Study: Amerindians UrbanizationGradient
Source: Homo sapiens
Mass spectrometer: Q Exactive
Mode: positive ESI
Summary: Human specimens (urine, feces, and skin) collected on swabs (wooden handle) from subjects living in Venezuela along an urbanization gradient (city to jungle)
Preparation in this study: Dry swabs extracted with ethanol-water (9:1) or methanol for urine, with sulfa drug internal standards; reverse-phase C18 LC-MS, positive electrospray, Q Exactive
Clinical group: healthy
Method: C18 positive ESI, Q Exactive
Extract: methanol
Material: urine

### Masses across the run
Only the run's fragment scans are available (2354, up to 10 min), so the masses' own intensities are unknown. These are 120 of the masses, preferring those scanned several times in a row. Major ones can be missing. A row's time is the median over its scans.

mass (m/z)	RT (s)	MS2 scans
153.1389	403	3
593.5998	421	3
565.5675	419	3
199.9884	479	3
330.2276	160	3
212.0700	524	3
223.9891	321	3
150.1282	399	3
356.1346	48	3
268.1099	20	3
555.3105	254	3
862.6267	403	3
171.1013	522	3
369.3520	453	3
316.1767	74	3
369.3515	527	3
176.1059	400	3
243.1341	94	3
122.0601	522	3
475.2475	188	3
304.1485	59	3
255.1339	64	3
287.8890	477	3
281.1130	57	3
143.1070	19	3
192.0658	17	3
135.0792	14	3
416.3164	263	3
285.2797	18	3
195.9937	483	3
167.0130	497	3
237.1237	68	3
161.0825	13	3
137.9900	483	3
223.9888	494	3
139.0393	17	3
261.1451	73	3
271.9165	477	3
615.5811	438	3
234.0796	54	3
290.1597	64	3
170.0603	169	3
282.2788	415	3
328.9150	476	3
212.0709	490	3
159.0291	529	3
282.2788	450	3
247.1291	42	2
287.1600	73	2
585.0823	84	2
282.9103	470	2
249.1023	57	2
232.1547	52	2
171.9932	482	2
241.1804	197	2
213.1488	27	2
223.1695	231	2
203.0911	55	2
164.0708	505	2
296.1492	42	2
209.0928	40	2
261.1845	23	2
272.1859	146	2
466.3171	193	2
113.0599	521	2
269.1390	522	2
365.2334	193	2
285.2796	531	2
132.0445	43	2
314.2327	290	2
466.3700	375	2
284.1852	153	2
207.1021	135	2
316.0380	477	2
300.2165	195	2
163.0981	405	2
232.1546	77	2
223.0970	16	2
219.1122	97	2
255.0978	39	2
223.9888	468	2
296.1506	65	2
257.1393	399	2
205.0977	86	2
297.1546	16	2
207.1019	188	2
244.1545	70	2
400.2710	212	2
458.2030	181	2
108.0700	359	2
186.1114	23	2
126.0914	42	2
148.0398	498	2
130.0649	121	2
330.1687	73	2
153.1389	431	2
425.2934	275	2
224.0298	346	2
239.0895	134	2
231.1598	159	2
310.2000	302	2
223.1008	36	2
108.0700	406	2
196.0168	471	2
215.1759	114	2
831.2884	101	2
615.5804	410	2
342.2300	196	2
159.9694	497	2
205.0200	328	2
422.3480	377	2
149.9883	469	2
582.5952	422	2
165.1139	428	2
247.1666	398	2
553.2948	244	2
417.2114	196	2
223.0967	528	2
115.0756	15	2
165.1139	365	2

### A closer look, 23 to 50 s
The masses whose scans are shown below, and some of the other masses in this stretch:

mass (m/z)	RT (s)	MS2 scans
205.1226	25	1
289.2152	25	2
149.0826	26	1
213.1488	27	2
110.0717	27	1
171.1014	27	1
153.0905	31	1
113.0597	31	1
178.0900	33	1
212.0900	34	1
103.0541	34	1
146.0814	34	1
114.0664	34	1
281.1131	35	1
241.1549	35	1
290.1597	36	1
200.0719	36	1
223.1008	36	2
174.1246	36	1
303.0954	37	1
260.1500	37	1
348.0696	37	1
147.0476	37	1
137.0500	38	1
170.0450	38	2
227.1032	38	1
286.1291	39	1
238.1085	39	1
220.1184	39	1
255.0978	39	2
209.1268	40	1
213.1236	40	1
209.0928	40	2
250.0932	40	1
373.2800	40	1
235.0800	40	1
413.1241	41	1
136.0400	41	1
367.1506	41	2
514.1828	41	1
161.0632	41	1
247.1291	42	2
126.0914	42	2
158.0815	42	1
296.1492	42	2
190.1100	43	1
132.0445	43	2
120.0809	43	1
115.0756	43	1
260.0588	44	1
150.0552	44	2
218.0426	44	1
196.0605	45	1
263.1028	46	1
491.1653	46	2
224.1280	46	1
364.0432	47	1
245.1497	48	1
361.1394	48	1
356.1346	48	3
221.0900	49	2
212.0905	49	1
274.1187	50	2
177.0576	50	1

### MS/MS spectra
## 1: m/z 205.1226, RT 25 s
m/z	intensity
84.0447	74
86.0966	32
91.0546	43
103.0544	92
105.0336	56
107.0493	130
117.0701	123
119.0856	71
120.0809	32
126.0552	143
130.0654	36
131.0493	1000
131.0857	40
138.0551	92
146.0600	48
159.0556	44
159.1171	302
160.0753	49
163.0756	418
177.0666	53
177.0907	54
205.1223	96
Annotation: Composition C13H17O2+; not identified further. (p = 0.99).
Annotated peaks: m/z 91.0546 C7H7+ (C6H10O2 lost) | m/z 103.0544 C8H7+ (C5H10O2 lost) | m/z 105.0336 C7H5O+ (C6H12O lost) | m/z 107.0493 C7H7O+ (C6H10O lost) | m/z 117.0701 C9H9+ (C4H8O2 lost) | m/z 119.0856 C9H11+ (C4H6O2 lost) | m/z 131.0493 C9H7O+ (C4H10O lost) | m/z 159.1171 C12H15+ (CH2O2 lost) | m/z 163.0756 C10H11O2+ (C3H6 lost) | m/z 177.0907 C11H13O2+ (C2H4 lost) | m/z 205.1223 C13H17O2+ precursor
Ranked candidates: 2-Hydroxyibuprofen, CC(C(=O)O)c1ccc(CC(C)(C)O)cc1 as [M+H-H2O]+, p=28% | 3-Isovalidene-3alpha,4-dihydrophthalide, CC(C)CC=C1OC(=O)C2=CC=CCC12 as [M+H]+, p=5% | none of these, p=67%

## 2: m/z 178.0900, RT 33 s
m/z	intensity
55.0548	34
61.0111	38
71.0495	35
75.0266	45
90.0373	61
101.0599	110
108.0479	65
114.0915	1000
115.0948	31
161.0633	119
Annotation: Composition C7H16NO2S+; not identified further. (p = 1.00).
Annotated peaks: m/z 75.0266 C3H7S+ (C4H9NO2 lost) | m/z 90.0373 C3H8NS+ (C4H8O2 lost) | m/z 101.0599 C5H9O2+ (C2H7NS lost) | m/z 108.0479 C3H10NOS+ (C4H6O lost) | m/z 114.0915 C6H12NO+ (CH4OS lost) | m/z 161.0633 C7H13O2S+ (NH3 lost)

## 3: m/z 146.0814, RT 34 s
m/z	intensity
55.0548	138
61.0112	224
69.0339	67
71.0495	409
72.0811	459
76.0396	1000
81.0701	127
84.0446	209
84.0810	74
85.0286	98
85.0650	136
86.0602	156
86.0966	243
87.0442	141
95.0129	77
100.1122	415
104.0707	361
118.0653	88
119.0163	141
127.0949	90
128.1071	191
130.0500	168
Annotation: Likely formula C6H11NO3 ([M+H]+, ion C6H12NO3+). (p = 0.96). Likely class: Carboxylic acids and derivatives.
Annotated peaks: m/z 55.0548 C4H7+ (C2H5NO3 lost) | m/z 69.0339 C4H5O+ (C2H7NO2 lost) | m/z 71.0495 C4H7O+ (C2H5NO2 lost) | m/z 72.0811 C4H10N+ (C2H2O3 lost) | m/z 76.0396 C2H6NO2+ (C4H6O lost) | m/z 84.0446 C4H6NO+ (C2H6O2 lost) | m/z 84.0810 C5H10N+ (CH2O3 lost) | m/z 85.0286 C4H5O2+ (C2H7NO lost) | m/z 85.0650 C5H9O+ (CH3NO2 lost) | m/z 86.0602 C4H8NO+ (C2H4O2 lost) | m/z 87.0442 C4H7O2+ (C2H5NO lost) | m/z 104.0707 C4H10NO2+ (C2H2O lost) | m/z 130.0500 C5H8NO3+ (CH4 lost)
Ranked candidates for C6H11NO3 [M+H]+: N-butyrylglycine, CCCC(=O)NCC(=O)O, p=7% | N-Isobutyrylglycine, CC(C)C(=O)NCC(=O)O, p=5% | none of these, p=88%

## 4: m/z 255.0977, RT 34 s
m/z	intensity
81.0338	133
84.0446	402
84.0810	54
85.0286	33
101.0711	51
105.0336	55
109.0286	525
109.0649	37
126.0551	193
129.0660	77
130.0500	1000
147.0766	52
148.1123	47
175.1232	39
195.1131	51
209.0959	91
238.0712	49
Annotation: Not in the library, but it fragments like a known compound (CC=CC=CC(=O)NC(CCC(N)=O)C(=O)O) offset by +13.9793 = +O -H2. Likely C11H14N2O5, observed as [M+H]+. Suggests CH2 oxidized to a carbonyl. The scaffold is a hypothesis.
Annotated peaks: m/z 81.0338 C5H5O+ (C6H10N2O4 lost) | m/z 84.0446 C4H6NO+ (C7H9NO4 lost) | m/z 85.0286 C4H5O2+ (C7H10N2O3 lost) | m/z 101.0711 C4H9N2O+ (C7H6O4 lost) | m/z 105.0336 C7H5O+ (C4H10N2O4 lost) | m/z 109.0286 C6H5O2+ (C5H10N2O3 lost) | m/z 109.0649 C7H9O+ (C4H6N2O4 lost) | m/z 126.0551 C6H8NO2+ (C5H7NO3 lost) | m/z 129.0660 C5H9N2O2+ (C6H6O3 lost) | m/z 130.0500 C5H8NO3+ (C6H7NO2 lost) | m/z 147.0766 C5H11N2O3+ (C6H4O2 lost) | m/z 238.0712 C11H12NO5+ (NH3 lost)

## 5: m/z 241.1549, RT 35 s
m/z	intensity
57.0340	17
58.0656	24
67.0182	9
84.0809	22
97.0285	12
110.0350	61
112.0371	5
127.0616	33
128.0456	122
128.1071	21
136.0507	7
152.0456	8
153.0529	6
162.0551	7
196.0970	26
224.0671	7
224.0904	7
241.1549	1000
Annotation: Best ion formula, uncertain: C12H21N2O3+. This spectrum alone may not be enough to confirm it.

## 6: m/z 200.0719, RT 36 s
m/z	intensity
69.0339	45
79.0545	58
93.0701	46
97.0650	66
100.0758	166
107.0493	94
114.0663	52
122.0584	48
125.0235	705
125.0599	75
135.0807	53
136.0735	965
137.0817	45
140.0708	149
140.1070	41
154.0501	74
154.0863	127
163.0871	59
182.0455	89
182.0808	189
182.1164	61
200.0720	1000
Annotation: Composition C7H15NNaO2S+; not identified further. This ion alone may not settle the call.

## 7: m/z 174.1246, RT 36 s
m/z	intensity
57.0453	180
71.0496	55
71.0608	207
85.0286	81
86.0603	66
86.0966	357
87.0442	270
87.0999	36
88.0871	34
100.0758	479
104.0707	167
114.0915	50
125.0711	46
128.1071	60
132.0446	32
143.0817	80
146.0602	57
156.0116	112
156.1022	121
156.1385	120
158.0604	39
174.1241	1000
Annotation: Likely formula C7H15N3O2 ([M+H]+, ion C7H16N3O2+). (p = 0.81).
Annotated peaks: m/z 57.0453 C2H5N2+ (C5H11NO2 lost) | m/z 71.0496 C4H7O+ (C3H9N3O lost) | m/z 71.0608 C3H7N2+ (C4H9NO2 lost) | m/z 85.0286 C4H5O2+ (C3H11N3 lost) | m/z 86.0603 C4H8NO+ (C3H8N2O lost) | m/z 86.0966 C5H12N+ (C2H4N2O2 lost) | m/z 87.0442 C4H7O2+ (C3H9N3 lost) | m/z 88.0871 C3H10N3+ (C4H6O2 lost) | m/z 100.0758 C5H10NO+ (C2H6N2O lost) | m/z 104.0707 C4H10NO2+ (C3H6N2 lost) | m/z 114.0915 C6H12NO+ (CH4N2O lost) | m/z 125.0711 C6H9N2O+ | m/z 143.0817 C6H11N2O2+ (CH5N lost) | m/z 174.1241 C7H16N3O2+ precursor

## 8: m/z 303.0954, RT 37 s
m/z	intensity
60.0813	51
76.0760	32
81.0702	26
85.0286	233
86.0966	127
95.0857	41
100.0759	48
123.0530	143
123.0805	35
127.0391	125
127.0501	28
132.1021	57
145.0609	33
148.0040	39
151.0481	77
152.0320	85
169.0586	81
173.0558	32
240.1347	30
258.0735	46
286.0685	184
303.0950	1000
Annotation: Likely formula C13H16N2O5 ([M+Na]+, ion C13H16N2NaO5+). (p = 0.99). Likely class: Carboxylic acids and derivatives.
Annotated peaks: m/z 60.0813 C3H10N+ | m/z 76.0760 C3H10NO+ | m/z 81.0702 C6H9+ | m/z 85.0286 C4H5O2+ | m/z 86.0966 C5H12N+ | m/z 95.0857 C7H11+ | m/z 100.0759 C5H10NO+ | m/z 123.0530 C4H8N2NaO+ (C9H8O4 lost) | m/z 123.0805 C8H11O+ (C5H5N2NaO4 lost) | m/z 127.0391 C6H7O3+ (C7H9N2NaO2 lost) | m/z 127.0501 C5H7N2O2+ (C8H9NaO3 lost) | m/z 145.0609 C5H9N2O3+ (C8H7NaO2 lost) | m/z 151.0481 C5H8N2NaO2+ (C8H8O3 lost) | m/z 152.0320 C5H7NNaO3+ (C8H9NO2 lost) | m/z 169.0586 C5H10N2NaO3+ (C8H6O2 lost) | m/z 173.0558 C6H9N2O4+ (C7H7NaO lost) | m/z 258.0735 C12H13NNaO4+ (CH3NO lost) | m/z 286.0685 C13H13NNaO5+ (NH3 lost) | m/z 303.0950 C13H16N2NaO5+ precursor
Ranked candidates for C13H16N2O5 [M+Na]+: 3-hydroxyphenylacetoylglutamine, NC(=O)CCC(NC(=O)Cc1cccc(O)c1)C(=O)O, p=13% | NC(=O)CCC(NC(=O)Cc1ccc(O)cc1)C(=O)O (in silico), p=3% | none of these, p=84%

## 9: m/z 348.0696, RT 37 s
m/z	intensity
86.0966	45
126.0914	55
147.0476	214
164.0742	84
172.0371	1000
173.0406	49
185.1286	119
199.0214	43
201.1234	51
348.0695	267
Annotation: Likely formula C14H15NO8 ([M+Na]+, ion C14H15NNaO8+). (p = 0.85). Likely class: Organooxygen compounds.
Annotated peaks: m/z 126.0914 C7H12NO+ | m/z 172.0371 C8H7NNaO2+ (C6H8O6 lost) | m/z 199.0214 C6H8NaO6+ (C8H7NO2 lost) | m/z 348.0695 C14H15NNaO8+ precursor

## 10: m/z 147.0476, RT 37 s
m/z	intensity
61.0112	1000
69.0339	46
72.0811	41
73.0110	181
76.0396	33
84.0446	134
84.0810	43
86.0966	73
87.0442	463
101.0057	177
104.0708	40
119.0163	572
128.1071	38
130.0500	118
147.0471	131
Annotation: Best ion formula, uncertain: C6H11O2S+. (p = 0.90).
Annotated peaks: m/z 61.0112 C2H5S+ (C4H6O2 lost) | m/z 69.0339 C4H5O+ (C2H6OS lost) | m/z 73.0110 C3H5S+ (C3H6O2 lost) | m/z 87.0442 C4H7O2+ (C2H4S lost) | m/z 101.0057 C4H5OS+ (C2H6O lost) | m/z 119.0163 C4H7O2S+ (C2H4 lost) | m/z 147.0471 C6H11O2S+ precursor

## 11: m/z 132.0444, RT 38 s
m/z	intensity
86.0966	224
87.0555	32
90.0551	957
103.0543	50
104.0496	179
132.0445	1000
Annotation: Best ion formula, uncertain: C8H6NO+. Possibly formed in the source.

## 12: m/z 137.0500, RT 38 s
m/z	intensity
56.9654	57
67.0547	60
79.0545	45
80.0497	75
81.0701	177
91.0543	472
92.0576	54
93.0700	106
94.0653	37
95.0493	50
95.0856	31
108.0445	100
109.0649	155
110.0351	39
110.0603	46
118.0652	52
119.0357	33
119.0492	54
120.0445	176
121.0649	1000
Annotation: No confident formula. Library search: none.

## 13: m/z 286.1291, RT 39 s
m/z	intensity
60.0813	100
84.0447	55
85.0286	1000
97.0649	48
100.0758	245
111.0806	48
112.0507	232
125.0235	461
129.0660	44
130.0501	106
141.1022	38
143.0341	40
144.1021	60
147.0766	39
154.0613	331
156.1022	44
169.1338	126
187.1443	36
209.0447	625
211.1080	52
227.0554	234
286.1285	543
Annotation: Likely formula C13H19NO6 ([M+H]+, ion C13H20NO6+). (p = 0.84).
Annotated peaks: m/z 60.0813 C3H10N+ | m/z 84.0447 C4H6NO+ | m/z 85.0286 C4H5O2+ | m/z 97.0649 C6H9O+ (C7H11NO5 lost) | m/z 100.0758 C5H10NO+ (C8H10O5 lost) | m/z 111.0806 C7H11O+ (C6H9NO5 lost) | m/z 125.0235 C6H5O3+ (C7H15NO3 lost) | m/z 130.0501 C5H8NO3+ (C8H12O3 lost) | m/z 144.1021 C7H14NO2+ (C6H6O4 lost) | m/z 156.1022 C8H14NO2+ (C5H6O4 lost) | m/z 209.0447 C10H9O5+ | m/z 227.0554 C10H11O6+ (C3H9N lost) | m/z 286.1285 C13H20NO6+ precursor
Ranked candidates for C13H19NO6 [M+H]+: 5-hydroxymethyl-2-furoylcarnitine, C[N+](C)(C)CC(CC(=O)[O-])OC(=O)c1ccc(CO)o1, p=51% | C=C(C(=C)C(=O)OC(CC(=O)[O-])C[N+](C)(C)C)C(=O)O, p=6% | none of these, p=43%

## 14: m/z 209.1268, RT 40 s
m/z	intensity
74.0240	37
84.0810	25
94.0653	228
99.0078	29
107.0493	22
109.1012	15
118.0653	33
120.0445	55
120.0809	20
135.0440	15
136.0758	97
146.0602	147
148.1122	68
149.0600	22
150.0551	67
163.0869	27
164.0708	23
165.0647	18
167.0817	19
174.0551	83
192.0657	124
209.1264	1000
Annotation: Composition C9H18N2NaO2+; not identified further. This ion alone may not settle the call.

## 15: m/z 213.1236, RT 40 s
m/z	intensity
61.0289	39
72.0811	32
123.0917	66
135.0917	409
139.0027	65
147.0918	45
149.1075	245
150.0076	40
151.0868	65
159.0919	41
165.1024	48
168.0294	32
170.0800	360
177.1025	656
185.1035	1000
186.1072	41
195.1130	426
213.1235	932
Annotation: Likely formula C10H16N2O3 ([M+H]+, ion C10H17N2O3+). (p = 0.86). Likely class: Diazines.
Annotated peaks: m/z 123.0917 C7H11N2+ (C3H6O3 lost) | m/z 135.0917 C8H11N2+ (C2H6O3 lost) | m/z 147.0918 C9H11N2+ | m/z 149.1075 C9H13N2+ (CH2O2 + H2O lost) | m/z 151.0868 C8H11N2O+ (C2H6O2 lost) | m/z 159.0919 C10H11N2+ (3 H2O lost) | m/z 165.1024 C9H13N2O+ (CH4O2 lost) | m/z 177.1025 C10H13N2O+ (2 H2O lost) | m/z 195.1130 C10H15N2O2+ (H2O lost) | m/z 213.1235 C10H17N2O3+ precursor

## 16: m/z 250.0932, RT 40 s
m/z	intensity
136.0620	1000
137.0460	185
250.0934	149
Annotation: Likely formula C10H11N5O3 ([M+H]+, ion C10H12N5O3+). (p = 0.87).
Annotated peaks: m/z 136.0620 C5H6N5+ (C5H6O3 lost) | m/z 137.0460 C5H5N4O+ (C5H7NO2 lost) | m/z 250.0934 C10H12N5O3+ precursor
Ranked candidates for C10H11N5O3 [M+H]+: Nc1ncnc2c1ncn2C1OC(CO)C2OC21, p=11% | Nc1ncnc2c1ncn2C1C=C(O)C(CO)O1 (in silico), p=7% | Nc1ncnc2c1ncn2C1OC(CO)=CC1O, p=6% | 2-(6-aminopurin-9-yl)-5-methylideneoxolane-3,4-diol, C=C1OC(n2cnc3c(N)ncnc32)C(O)C1O, p=3% | none of these, p=73%

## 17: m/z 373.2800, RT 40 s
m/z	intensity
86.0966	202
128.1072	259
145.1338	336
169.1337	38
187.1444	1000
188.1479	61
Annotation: Composition C18H37N4O4+; not identified further. (p = 1.00). Likely class: Carboxylic acids and derivatives.
Annotated peaks: m/z 86.0966 C5H12N+ | m/z 128.1072 C7H14NO+ | m/z 145.1338 C7H17N2O+ | m/z 187.1444 C9H19N2O2+ (C9H18N2O2 lost)

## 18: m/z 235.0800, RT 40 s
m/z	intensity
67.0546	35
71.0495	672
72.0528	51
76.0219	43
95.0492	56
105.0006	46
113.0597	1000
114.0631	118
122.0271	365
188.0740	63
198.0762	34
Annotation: Tentatively CN(C=O)c1c(N)n(C)c(=O)n(C)c1=O (C8H12N4O3, [M+Na]+). This ion alone may not settle the call. (p = 0.60).
Annotated peaks: m/z 71.0495 C4H7O+ (C4H5N4NaO2 lost) | m/z 95.0492 C6H7O+ (C2H5N4NaO2 lost) | m/z 113.0597 C6H9O2+ (C2H3N4NaO lost)

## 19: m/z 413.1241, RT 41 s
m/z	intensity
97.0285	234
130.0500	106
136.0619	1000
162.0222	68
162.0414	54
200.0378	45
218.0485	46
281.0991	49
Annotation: Likely formula C15H20N6O6S ([M+H]+, ion C15H21N6O6S+). (p = 0.99). Likely class: 5'-deoxyribonucleosides.
Annotated peaks: m/z 97.0285 C5H5O2+ | m/z 130.0500 C5H8NO3+ | m/z 136.0619 C5H6N5+ | m/z 162.0222 C5H8NO3S+ | m/z 162.0414 C6H4N5O+ | m/z 200.0378 C8H10NO3S+ | m/z 218.0485 C8H12NO4S+ (C7H9N5O2 lost) | m/z 281.0991 C10H13N6O4+ (C5H8O2S lost)
Ranked candidates for C15H20N6O6S [M+H]+: CC(=O)NC(CSCC1OC(n2cnc3c(N)ncnc32)C(O)C1O)C(=O)O (in silico), p=22% | none of these, p=78%

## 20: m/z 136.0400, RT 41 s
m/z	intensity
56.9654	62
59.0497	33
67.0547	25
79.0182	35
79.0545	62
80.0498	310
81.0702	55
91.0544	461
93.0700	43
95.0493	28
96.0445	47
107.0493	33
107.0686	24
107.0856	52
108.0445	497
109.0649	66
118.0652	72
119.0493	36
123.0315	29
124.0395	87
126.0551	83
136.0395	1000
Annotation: Composition C7H6NO2+; not identified further.

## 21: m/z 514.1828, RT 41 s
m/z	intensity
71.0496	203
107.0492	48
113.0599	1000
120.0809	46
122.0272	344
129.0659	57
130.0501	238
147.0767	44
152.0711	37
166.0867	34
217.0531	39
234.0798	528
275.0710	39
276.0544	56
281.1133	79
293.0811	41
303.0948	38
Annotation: Fragments with one fitting formula: 130.0501 C5H8NO3+, 129.0659 C5H9N2O2+, 71.0496 C4H7O+. No confident formula. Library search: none.

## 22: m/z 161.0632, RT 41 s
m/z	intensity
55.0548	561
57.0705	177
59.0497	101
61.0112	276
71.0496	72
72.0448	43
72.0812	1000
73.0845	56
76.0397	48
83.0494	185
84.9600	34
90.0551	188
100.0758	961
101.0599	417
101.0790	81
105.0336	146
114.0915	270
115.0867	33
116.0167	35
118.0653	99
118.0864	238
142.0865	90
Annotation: Composition C7H13O2S+; not identified further. This ion alone may not settle the call. Much of the strong signal is not assigned to this ion.

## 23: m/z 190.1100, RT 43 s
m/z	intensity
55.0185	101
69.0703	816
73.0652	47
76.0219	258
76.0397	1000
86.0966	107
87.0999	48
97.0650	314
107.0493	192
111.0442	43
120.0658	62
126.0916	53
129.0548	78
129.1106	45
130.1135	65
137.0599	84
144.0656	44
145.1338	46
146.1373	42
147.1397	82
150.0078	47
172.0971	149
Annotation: Fragments with one fitting formula: 86.0966 C5H12N+, 69.0703 C5H9+, 55.0185 C3H3O+. No confident formula. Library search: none.

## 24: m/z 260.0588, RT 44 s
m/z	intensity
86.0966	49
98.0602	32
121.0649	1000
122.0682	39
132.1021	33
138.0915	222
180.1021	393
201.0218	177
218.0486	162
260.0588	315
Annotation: [M+H]+ of C10H13NO5S, probably [4-(2-acetamidoethyl)phenyl] hydrogen sulfate, CC(=O)NCCc1ccc(OS(=O)(=O)O)cc1. (p = 0.74). Likely class: Organic sulfuric acids and derivatives.
Annotated peaks: m/z 121.0649 C8H9O+ (C2H5NO4S lost) | m/z 138.0915 C8H12NO+ (C2H2O4S lost) | m/z 180.1021 C10H14NO2+ (*Oc1ccc(CCNC(C)=O)cc1) | m/z 201.0218 C8H9O4S+ (*CCc1ccc(OS(=O)(=O)O)cc1) | m/z 218.0486 C8H12NO4S+ (C2H2O lost) | m/z 260.0588 C10H14NO5S+ precursor
Ranked candidates for C10H13NO5S [M+H]+: [4-(2-acetamidoethyl)phenyl] hydrogen sulfate, CC(=O)NCCc1ccc(OS(=O)(=O)O)cc1, p=74% | none of these, p=26%

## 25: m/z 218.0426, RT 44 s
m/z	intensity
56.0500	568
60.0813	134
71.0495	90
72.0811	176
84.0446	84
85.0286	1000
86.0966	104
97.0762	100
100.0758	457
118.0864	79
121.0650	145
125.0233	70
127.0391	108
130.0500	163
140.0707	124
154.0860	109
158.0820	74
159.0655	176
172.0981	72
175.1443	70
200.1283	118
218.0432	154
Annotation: Fragments with one fitting formula: 130.0500 C5H8NO3+, 85.0286 C4H5O2+, 84.0446 C4H6NO+, 71.0495 C4H7O+, 60.0813 C3H10N+, 56.0500 C3H6N+. Often a marker: 85.0286 (the acylcarnitine marker); isomers are possible. No confident formula. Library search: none.

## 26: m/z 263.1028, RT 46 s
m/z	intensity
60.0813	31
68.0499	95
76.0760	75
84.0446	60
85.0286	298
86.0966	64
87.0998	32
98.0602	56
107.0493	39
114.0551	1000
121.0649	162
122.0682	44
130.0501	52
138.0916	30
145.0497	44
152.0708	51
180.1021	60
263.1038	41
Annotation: Composition C13H15N2O4+; not identified further. (p = 0.98).
Annotated peaks: m/z 68.0499 C4H6N+ (C9H9NO4 lost) | m/z 76.0760 C3H10NO+ (C10H5NO3 lost) | m/z 84.0446 C4H6NO+ (C9H9NO3 lost) | m/z 85.0286 C4H5O2+ (C9H10N2O2 lost) | m/z 98.0602 C5H8NO+ (C8H7NO3 lost) | m/z 114.0551 C5H8NO2+ (C8H7NO2 lost) | m/z 121.0649 C8H9O+ (C5H6N2O3 lost) | m/z 130.0501 C5H8NO3+ (C8H7NO lost) | m/z 145.0497 C6H9O4+ (C7H6N2 lost) | m/z 152.0708 C8H10NO2+ (C5H5NO2 lost) | m/z 180.1021 C10H14NO2+ (C3HNO2 lost) | m/z 263.1038 C13H15N2O4+ precursor

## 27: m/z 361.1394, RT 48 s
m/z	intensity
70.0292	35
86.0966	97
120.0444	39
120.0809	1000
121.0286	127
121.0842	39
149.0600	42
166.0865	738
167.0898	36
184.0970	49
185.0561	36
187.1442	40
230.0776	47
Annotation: Likely formula C18H20N2O6 ([M+H]+, ion C18H21N2O6+). (p = 0.80). Likely class: Carboxylic acids and derivatives.
Annotated peaks: m/z 86.0966 C5H12N+ | m/z 120.0809 C8H10N+ | m/z 121.0286 C7H5O2+ | m/z 149.0600 C9H9O2+ | m/z 166.0865 C9H12NO2+ (C9H9NO4 lost) | m/z 184.0970 C9H14NO3+ (C9H7NO3 lost)

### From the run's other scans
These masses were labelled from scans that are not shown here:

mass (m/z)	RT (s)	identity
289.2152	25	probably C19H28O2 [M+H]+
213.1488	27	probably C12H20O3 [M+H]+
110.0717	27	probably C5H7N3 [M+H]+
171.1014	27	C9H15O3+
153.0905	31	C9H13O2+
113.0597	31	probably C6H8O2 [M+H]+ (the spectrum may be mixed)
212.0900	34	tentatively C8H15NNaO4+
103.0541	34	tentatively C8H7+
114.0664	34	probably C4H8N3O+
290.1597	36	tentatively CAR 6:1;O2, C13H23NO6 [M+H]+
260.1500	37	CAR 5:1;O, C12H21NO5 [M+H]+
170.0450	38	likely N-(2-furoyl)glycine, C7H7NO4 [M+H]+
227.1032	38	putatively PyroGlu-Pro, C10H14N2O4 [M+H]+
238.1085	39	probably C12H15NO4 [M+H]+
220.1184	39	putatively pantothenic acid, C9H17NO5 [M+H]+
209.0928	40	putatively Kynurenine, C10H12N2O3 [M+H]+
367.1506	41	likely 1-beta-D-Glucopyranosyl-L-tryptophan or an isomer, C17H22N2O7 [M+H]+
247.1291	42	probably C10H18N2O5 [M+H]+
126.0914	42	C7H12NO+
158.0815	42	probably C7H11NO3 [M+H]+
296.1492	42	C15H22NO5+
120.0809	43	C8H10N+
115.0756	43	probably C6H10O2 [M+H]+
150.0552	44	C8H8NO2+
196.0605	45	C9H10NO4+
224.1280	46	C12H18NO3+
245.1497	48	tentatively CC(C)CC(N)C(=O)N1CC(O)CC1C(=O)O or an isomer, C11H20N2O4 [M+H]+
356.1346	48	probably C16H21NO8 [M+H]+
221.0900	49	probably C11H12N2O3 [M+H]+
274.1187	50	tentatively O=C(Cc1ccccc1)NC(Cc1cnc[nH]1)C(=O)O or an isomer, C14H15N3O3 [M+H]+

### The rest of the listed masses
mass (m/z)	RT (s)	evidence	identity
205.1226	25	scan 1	C13H17O2+
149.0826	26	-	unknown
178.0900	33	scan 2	C7H16NO2S+
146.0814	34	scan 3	probably C6H11NO3 [M+H]+
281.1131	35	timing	probably [M+H]+ of the molecule that gives 303.0954 (C13H16N2O5)
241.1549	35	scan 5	tentatively C12H21N2O3+
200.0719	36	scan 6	probably C7H15NNaO2S+
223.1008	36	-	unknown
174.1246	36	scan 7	probably C7H15N3O2 [M+H]+
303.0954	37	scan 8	probably C13H16N2O5 [M+Na]+
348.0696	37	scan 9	probably C14H15NO8 [M+Na]+
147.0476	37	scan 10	tentatively C6H11O2S+
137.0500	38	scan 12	unknown
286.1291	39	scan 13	probably C13H19NO6 [M+H]+
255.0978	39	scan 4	probably C11H14N2O5 [M+H]+
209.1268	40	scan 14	probably C9H18N2NaO2+
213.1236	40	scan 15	probably C10H16N2O3 [M+H]+
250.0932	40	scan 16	probably C10H11N5O3 [M+H]+
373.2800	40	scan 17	C18H37N4O4+
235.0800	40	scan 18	tentatively CN(C=O)c1c(N)n(C)c(=O)n(C)c1=O, C8H12N4O3 [M+Na]+
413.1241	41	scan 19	probably C15H20N6O6S [M+H]+
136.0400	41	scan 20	probably C7H6NO2+
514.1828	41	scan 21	unknown
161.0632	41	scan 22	probably C7H13O2S+ (the spectrum may be mixed)
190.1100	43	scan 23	unknown
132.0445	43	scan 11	tentatively C8H6NO+
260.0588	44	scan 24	likely [4-(2-acetamidoethyl)phenyl] hydrogen sulfate, C10H13NO5S [M+H]+
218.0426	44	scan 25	unknown
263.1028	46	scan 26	C13H15N2O4+
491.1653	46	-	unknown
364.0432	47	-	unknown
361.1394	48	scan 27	probably C18H20N2O6 [M+H]+
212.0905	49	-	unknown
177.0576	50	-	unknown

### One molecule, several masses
- At 37 s, 2 masses probably come from one molecule, C13H16N2O5: 303.0954 [M+Na]+ and 281.1131 [M+H]+.